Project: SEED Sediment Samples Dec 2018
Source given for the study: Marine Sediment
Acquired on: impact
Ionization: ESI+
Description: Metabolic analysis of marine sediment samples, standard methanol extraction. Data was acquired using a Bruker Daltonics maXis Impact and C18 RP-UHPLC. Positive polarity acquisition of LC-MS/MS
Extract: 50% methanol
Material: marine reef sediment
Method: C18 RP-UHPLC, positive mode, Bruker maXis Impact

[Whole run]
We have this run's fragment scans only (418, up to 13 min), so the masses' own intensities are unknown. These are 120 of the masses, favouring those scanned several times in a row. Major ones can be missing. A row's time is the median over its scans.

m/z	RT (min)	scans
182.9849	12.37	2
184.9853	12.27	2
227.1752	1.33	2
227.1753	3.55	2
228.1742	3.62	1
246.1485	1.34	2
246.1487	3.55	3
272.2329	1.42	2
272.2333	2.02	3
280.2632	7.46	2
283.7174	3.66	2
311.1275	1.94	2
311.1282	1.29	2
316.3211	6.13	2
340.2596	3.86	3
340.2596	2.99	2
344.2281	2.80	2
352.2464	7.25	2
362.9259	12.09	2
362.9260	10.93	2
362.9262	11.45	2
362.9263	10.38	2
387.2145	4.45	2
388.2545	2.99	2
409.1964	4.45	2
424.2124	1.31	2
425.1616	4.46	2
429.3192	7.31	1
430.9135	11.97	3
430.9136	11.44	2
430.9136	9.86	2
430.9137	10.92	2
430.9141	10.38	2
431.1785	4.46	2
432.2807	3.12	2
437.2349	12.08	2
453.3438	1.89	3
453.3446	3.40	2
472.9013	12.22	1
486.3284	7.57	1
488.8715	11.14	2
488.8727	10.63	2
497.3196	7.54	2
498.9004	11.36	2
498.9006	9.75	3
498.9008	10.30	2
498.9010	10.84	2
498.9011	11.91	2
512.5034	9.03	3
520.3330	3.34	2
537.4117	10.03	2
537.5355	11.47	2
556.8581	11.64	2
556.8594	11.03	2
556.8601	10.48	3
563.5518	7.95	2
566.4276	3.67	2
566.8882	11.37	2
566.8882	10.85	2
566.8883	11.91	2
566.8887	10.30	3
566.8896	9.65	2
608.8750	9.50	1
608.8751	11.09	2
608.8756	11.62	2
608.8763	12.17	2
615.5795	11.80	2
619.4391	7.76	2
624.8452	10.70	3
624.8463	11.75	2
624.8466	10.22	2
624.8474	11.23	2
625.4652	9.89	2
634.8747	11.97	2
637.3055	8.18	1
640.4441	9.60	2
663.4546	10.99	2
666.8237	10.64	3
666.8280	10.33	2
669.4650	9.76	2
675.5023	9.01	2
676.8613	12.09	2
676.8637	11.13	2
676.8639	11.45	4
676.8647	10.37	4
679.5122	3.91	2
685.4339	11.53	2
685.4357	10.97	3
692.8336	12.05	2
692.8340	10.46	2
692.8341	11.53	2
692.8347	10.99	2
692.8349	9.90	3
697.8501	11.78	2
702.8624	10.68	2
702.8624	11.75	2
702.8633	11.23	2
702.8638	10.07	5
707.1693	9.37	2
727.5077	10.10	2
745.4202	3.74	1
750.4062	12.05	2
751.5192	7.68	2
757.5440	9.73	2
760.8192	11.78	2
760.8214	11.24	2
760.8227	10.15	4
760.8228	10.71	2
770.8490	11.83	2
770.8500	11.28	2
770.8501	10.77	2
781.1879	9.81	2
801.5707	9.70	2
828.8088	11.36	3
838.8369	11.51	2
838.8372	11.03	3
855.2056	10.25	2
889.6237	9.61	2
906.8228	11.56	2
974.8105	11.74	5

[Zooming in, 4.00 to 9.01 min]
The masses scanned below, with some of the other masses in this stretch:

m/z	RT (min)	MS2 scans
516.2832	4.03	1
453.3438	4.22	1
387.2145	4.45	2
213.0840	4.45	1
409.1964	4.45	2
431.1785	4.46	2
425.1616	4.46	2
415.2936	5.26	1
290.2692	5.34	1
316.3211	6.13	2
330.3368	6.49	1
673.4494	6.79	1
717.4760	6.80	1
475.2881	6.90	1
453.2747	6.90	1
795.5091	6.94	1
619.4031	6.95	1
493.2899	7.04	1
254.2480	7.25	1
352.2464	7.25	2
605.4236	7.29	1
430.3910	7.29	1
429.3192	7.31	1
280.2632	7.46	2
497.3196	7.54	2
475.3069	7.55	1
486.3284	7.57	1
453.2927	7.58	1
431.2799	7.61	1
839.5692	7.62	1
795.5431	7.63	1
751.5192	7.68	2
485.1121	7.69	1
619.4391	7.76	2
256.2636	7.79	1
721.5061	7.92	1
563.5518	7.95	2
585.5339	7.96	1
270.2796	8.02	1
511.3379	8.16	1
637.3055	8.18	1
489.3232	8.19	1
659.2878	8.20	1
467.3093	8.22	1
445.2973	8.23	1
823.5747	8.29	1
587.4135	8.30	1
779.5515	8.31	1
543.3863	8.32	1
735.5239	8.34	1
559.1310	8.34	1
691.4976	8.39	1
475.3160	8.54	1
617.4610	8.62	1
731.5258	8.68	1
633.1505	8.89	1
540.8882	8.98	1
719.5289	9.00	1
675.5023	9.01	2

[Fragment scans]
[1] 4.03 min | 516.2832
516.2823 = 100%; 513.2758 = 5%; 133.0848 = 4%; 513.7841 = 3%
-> Ion formula probably C22H46NO10S+. This scan alone may not settle the call.

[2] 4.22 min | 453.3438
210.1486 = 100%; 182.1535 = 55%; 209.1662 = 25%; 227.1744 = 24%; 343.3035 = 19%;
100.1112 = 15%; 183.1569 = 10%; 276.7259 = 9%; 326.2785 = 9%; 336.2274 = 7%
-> Tentatively O=C1CCCCC(=O)NCCCCCCNC(=O)CCCCC(=O)NCCCCCCN1 (C24H44N4O4, [M+H]+). (p = 0.54). Likely class: Lactams.
Peak formulas, by exact mass:
336.2274 C18H30N3O3+ (C6H15NO lost)
227.1744 C12H23N2O2+
210.1486 C12H20NO2+
182.1535 C11H20NO+
100.1112 C6H14N+
Structure candidates for C24H44N4O4 [M+H]+, most likely first:
O=C1CCCCC(=O)NCCCCCCNC(=O)CCCCC(=O)NCCCCCCN1, p=0.54
none of these, p=0.46

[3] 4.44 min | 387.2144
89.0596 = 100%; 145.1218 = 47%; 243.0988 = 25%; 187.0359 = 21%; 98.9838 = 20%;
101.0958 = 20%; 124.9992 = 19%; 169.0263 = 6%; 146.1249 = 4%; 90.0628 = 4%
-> Likely bis[2-(2-butoxyethoxy)ethyl] hydrogen phosphate, CCCCOCCOCCOP(=O)(O)OCCOCCOCCCC (C16H35O8P, [M+H]+). (p = 0.70). Likely class: Organic phosphoric acids and derivatives.
Peak formulas, by exact mass:
243.0988 C8H20O6P+ (piece *OP(=O)(O)OCCOCCOCCCC)
187.0359 C4H12O6P+
169.0263 C4H10O5P+
145.1218 C8H17O2+ (piece *CCOCCOCCCC)
124.9992 C2H6O4P+
101.0958 C6H13O+ (piece *CCOCCCC)
98.9838 H4O4P+
89.0596 C4H9O2+
Structure candidates for C16H35O8P [M+H]+, most likely first:
bis[2-(2-butoxyethoxy)ethyl] hydrogen phosphate, CCCCOCCOCCOP(=O)(O)OCCOCCOCCCC, p=0.70
none of these, p=0.30

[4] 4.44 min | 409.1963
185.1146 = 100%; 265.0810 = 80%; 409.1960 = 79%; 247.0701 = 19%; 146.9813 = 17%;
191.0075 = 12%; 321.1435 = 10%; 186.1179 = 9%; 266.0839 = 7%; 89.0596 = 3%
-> Comes out with scan 3, and together they fit one molecule, C16H35O8P, as [M+H]+ there and [M+Na]+ here. Tentatively bis[2-(2-butoxyethoxy)ethyl] hydrogen phosphate, CCCCOCCOCCOP(=O)(O)OCCOCCOCCCC (C16H35O8P, [M+Na]+). (p = 0.69). Likely class: Organic phosphoric acids and derivatives.
Peak formulas, by exact mass:
409.1960 C16H35NaO8P+ (precursor)
321.1435 C12H27NaO6P+ (C4H8O2 lost)
265.0810 C8H19NaO6P+ (C8H16O2 lost)
247.0701 C8H17NaO5P+ (C8H18O3 lost)
191.0075 C4H9NaO5P+
185.1146 C8H18NaO3+
146.9813 C2H5NaO4P+
Structure candidates for C16H35O8P [M+Na]+, most likely first:
bis[2-(2-butoxyethoxy)ethyl] hydrogen phosphate, CCCCOCCOCCOP(=O)(O)OCCOCCOCCCC, p=0.69
none of these, p=0.31

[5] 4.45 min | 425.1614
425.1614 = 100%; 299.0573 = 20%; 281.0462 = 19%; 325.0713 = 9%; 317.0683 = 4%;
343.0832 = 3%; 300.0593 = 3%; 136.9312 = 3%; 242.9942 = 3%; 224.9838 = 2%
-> Likely metal adduct ion. (p = 0.51)

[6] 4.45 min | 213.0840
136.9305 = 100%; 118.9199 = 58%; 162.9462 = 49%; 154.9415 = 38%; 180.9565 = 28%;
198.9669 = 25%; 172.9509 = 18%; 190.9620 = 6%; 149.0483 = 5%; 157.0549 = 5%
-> Likely inorganic or metal-containing ion. (p = 0.80)

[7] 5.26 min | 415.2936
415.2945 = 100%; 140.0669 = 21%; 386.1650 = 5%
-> The ion is C23H40N2NaO3+. Another ion of the same compound would help confirm this.

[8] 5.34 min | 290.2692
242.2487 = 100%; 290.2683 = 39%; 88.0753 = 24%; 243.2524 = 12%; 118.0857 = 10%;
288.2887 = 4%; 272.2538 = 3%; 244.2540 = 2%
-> Ion formula probably C16H36NO3+.

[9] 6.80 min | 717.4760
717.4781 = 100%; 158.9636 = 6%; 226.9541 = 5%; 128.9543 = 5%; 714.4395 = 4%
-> Ion formula probably C44H66N2O4P+. This scan alone may not settle the call.

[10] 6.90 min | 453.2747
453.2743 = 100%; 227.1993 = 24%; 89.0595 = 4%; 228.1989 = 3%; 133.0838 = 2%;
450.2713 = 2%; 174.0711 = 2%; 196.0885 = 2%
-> Ion formula probably C27H37N2O4+. This scan alone may not settle the call.

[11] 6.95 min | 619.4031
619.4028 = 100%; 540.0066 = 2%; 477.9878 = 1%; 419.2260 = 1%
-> Ion formula probably C30H60NaO11+. This scan alone may not settle the call.

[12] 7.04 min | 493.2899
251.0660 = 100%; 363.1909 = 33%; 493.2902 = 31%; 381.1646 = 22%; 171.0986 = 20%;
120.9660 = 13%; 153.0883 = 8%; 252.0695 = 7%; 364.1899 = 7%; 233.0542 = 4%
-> Likely formula C22H47O8P ([M+Na]+, ion C22H47NaO8P+). (p = 0.82).
Peak formulas, by exact mass:
493.2902 C22H47NaO8P+ (precursor)
381.1646 C14H31NaO8P+ (C8H16 lost)
363.1909 C15H33NaO6P+ (C7H14O2 lost)
251.0660 C7H17NaO6P+
233.0542 C7H15NaO5P+
171.0986 C7H16NaO3+
153.0883 C7H14NaO2+

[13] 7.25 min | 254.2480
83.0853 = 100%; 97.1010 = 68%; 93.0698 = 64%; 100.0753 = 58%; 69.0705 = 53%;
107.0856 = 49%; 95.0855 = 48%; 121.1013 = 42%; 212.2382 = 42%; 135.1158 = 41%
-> Likely formula C16H31NO ([M+H]+, ion C16H32NO+). (p = 0.72). Likely class: Fatty Acyls.
Peak formulas, by exact mass:
135.1158 C10H15+
121.1013 C9H13+
107.0856 C8H11+
100.0753 C5H10NO+ (C11H22 lost)
97.1010 C7H13+ (C9H19NO lost)
95.0855 C7H11+ (C9H21NO lost)
93.0698 C7H9+
83.0853 C6H11+ (C10H21NO lost)
69.0705 C5H9+ (C11H23NO lost)

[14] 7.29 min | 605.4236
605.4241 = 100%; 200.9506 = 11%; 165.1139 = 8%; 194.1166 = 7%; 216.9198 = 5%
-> Ion formula probably C30H62NaO10+. Another ion of the same compound would help confirm this.

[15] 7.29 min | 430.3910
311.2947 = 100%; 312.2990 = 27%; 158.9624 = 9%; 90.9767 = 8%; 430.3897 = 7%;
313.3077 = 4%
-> [M]+ of C25H52NO4; a weak lead is bis(2-hydroxyethyl)-methyl-(2-octadecanoyloxyethyl)azanium, CCCCCCCCCCCCCCCCCC(=O)OCC[N+](C)(CCO)CCO or something close to it. (p = 0.62).
Peak formulas, by exact mass:
430.3897 C25H52NO4+ (precursor)
311.2947 C20H39O2+ (C5H13NO2 lost)

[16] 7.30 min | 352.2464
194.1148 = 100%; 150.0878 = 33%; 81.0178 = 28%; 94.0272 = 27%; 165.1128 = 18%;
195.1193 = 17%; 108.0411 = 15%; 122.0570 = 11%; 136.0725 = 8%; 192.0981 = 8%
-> Likely formula C18H35NO4 ([M+Na]+, ion C18H35NNaO4+). (p = 0.76).
Peak formulas, by exact mass:
194.1148 C9H17NNaO2+ (C9H18O2 lost)
165.1128 C7H17O4+ (C11H18NNa lost)
150.0878 C7H13NNaO+
136.0725 C6H11NNaO+
122.0570 C5H9NNaO+
108.0411 C4H7NNaO+
94.0272 C3H5NNaO+
Structure candidates for C18H35NO4 [M+Na]+, most likely first:
CCCCCCCCC1OOC(CCCCCCCC(N)=O)O1 (in silico), p=0.19
none of these, p=0.81

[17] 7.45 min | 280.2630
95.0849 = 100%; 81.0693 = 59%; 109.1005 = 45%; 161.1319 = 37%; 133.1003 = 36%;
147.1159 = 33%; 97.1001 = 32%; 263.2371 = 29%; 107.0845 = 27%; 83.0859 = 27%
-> A weak lead: FA 18:2 amide, C18H33NO, [M+H]+. (p = 0.55).
Peak formulas, by exact mass:
263.2371 C18H31O+ (NH3 lost)
147.1159 C11H15+
133.1003 C10H13+
109.1005 C8H13+ (C10H21NO lost)
107.0845 C8H11+ (C10H23NO lost)
97.1001 C7H13+ (C11H21NO lost)
95.0849 C7H11+ (C11H23NO lost)
83.0859 C6H11+ (C12H23NO lost)
81.0693 C6H9+ (C12H25NO lost)

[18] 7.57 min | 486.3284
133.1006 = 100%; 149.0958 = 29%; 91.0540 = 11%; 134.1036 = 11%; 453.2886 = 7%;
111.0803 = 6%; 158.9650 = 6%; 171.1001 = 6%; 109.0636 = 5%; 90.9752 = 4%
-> Small ions: 149.0958 C10H13O+, 133.1006 C10H13+, 111.0803 C7H11O+, 91.0540 C7H7+. Formula: undetermined. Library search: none.

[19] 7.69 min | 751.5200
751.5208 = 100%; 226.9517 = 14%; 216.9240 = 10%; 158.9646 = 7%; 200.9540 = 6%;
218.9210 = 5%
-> Ion formula probably C37H76NaO13+. Another ion of the same compound would help confirm this.

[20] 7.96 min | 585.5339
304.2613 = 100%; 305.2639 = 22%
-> The ion is C36H70N2NaO2+. (p = 0.94).
Peak formulas, by exact mass:
304.2613 C18H35NNaO+

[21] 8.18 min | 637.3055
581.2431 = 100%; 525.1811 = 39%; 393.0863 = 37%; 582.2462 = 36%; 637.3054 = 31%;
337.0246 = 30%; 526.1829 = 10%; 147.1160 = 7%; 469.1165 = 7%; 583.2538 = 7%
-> Ion formula probably C33H51O8P2+. (p = 0.58).
Peak formulas, by exact mass:
637.3054 C33H51O8P2+ (precursor)
581.2431 C29H43O8P2+ (C4H8 lost)
525.1811 C25H35O8P2+ (C8H16 lost)
469.1165 C21H27O8P2+ (C12H24 lost)
393.0863 C15H23O8P2+
337.0246 C18H10O5P+
147.1160 C11H15+
Structure candidates for C33H50O8P2 [M+H]+, most likely first:
CC(C)(C)c1ccc(OP2(=O)OCC3(CO2)COP(=O)(Oc2ccc(C(C)(C)C)cc2C(C)(C)C)OC3)c(C(C)(C)C)c1, p=0.47
none of these, p=0.53

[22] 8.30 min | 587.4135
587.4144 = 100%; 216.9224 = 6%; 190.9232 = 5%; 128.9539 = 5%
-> The ion is C30H60NaO9+. Another ion of the same compound would help confirm this.

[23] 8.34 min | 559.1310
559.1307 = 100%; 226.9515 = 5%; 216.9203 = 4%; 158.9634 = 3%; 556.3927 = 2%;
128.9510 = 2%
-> Likely siloxane background ion. This scan alone may not settle the call. (p = 0.93)

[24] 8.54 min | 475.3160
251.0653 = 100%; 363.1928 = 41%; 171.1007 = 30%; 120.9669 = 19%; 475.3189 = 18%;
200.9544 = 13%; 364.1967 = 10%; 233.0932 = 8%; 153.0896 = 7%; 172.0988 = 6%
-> Likely formula C23H49O6P ([M+Na]+, ion C23H49NaO6P+). (p = 0.79). Likely class: Organic phosphoric acids and derivatives.
Peak formulas, by exact mass:
475.3189 C23H49NaO6P+ (precursor)
251.0653 C7H17NaO6P+
171.1007 C9H15O3+

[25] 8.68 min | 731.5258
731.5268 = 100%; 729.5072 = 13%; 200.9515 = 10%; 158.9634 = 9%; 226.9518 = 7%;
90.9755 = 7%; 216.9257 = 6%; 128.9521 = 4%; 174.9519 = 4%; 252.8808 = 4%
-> Ion formula probably C38H76NaO11+. This scan alone may not settle the call.

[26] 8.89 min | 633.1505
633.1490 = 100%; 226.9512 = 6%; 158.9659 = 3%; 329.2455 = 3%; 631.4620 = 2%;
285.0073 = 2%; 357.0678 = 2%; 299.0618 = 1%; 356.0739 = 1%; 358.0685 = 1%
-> Ion formula probably C33H31Cl2N4O3S+. This scan alone may not settle the call. (p = 0.56).
Structure candidates for C33H30Cl2N4O3S [M+H]+, most likely first:
Cc1cc(C)c(C2C(C#N)=C(N)N(c3ccc(Cl)c([N+](=O)[O-])c3)C3=C2C(=O)CC(C)(C)C3)cc1CSc1ccc(Cl)cc1, p=0.07
Cc1cc(CSc2ccc(Cl)cc2)c(C)c(C2C(C#N)=C(N)N(c3cc([N+](=O)[O-])ccc3Cl)C3=C2C(=O)CC(C)(C)C3)c1, p=0.04
Cc1cc(C)c(C2C(C#N)=C(N)N(c3cc([N+](=O)[O-])ccc3Cl)C3=C2C(=O)CC(C)(C)C3)cc1CSc1ccc(Cl)cc1, p=0.03
Cc1cc(C)c(C2C(C#N)=C(N)N(c3ccc(Cl)cc3[N+](=O)[O-])C3=C2C(=O)CC(C)(C)C3)cc1CSc1ccc(Cl)cc1, p=0.03
none of these, p=0.83

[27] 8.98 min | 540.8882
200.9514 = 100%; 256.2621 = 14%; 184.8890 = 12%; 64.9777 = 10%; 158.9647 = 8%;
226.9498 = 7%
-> Likely inorganic or metal-containing ion. (p = 0.80)

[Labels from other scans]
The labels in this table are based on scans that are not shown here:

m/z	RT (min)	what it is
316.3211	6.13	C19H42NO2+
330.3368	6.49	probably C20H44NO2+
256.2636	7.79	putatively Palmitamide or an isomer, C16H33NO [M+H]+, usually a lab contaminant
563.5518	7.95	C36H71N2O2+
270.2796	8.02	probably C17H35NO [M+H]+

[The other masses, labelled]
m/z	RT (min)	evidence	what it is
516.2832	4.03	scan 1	tentatively C22H46NO10S+
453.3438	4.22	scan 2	tentatively O=C1CCCCC(=O)NCCCCCCNC(=O)CCCCC(=O)NCCCCCCN1, C24H44N4O4 [M+H]+, usually a lab contaminant
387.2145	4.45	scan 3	likely bis[2-(2-butoxyethoxy)ethyl] hydrogen phosphate, C16H35O8P [M+H]+, usually a lab contaminant
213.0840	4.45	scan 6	probably an inorganic or metal-containing ion
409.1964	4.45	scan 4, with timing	probably [M+Na]+ of the molecule that gives 387.2145 (C16H35O8P), usually a lab contaminant
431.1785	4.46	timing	probably [M+2Na-H]+ of the molecule that gives 387.2145 (C16H35O8P), usually a lab contaminant
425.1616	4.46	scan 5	probably a metal adduct ion
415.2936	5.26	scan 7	probably C23H40N2NaO3+
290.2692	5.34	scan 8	tentatively C16H36NO3+
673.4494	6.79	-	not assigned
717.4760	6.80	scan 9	tentatively C44H66N2O4P+
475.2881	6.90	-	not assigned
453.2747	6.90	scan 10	tentatively C27H37N2O4+
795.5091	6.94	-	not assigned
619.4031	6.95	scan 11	tentatively C30H60NaO11+
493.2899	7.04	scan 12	probably C22H47O8P [M+Na]+
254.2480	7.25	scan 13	probably C16H31NO [M+H]+
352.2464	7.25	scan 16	probably C18H35NO4 [M+Na]+
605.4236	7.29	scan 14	tentatively C30H62NaO10+
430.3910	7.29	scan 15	tentatively bis(2-hydroxyethyl)-methyl-(2-octadecanoyloxyethyl)azanium or an isomer, C25H52NO4 [M]+, usually a lab contaminant
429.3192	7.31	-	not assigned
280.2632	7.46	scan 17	tentatively FA 18:2 amide, C18H33NO [M+H]+
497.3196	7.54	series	probably an ethoxylated polymer, in a series with steps of C2H4O
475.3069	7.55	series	probably an ethoxylated polymer, in a series with steps of C2H4O
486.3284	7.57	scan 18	not assigned
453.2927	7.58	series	probably an ethoxylated polymer, in a series with steps of C2H4O
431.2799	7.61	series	probably an ethoxylated polymer, in a series with steps of C2H4O
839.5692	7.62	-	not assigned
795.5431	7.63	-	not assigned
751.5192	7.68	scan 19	tentatively C37H76NaO13+
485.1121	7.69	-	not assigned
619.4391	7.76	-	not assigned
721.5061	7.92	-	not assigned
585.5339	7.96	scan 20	C36H70N2NaO2+
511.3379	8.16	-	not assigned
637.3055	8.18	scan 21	tentatively C33H51O8P2+
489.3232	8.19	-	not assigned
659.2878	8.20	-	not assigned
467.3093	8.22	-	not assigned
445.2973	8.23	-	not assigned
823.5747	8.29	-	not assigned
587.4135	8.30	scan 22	probably C30H60NaO9+
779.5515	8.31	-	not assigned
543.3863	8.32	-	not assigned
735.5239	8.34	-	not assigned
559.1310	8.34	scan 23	probably a siloxane background ion
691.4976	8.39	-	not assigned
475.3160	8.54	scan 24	probably C23H49O6P [M+Na]+
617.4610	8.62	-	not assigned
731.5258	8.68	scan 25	tentatively C38H76NaO11+
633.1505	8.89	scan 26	tentatively C33H31Cl2N4O3S+
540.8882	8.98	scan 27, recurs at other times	probably an inorganic or metal-containing ion (perhaps background, or a peak's tail)
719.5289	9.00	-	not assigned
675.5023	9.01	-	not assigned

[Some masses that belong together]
- At 4.45 min, 3 masses probably come from one molecule, likely bis[2-(2-butoxyethoxy)ethyl] hydrogen phosphate (C16H35O8P), usually a lab contaminant: 387.2145 [M+H]+, 409.1964 [M+Na]+ and 431.1785 [M+2Na-H]+.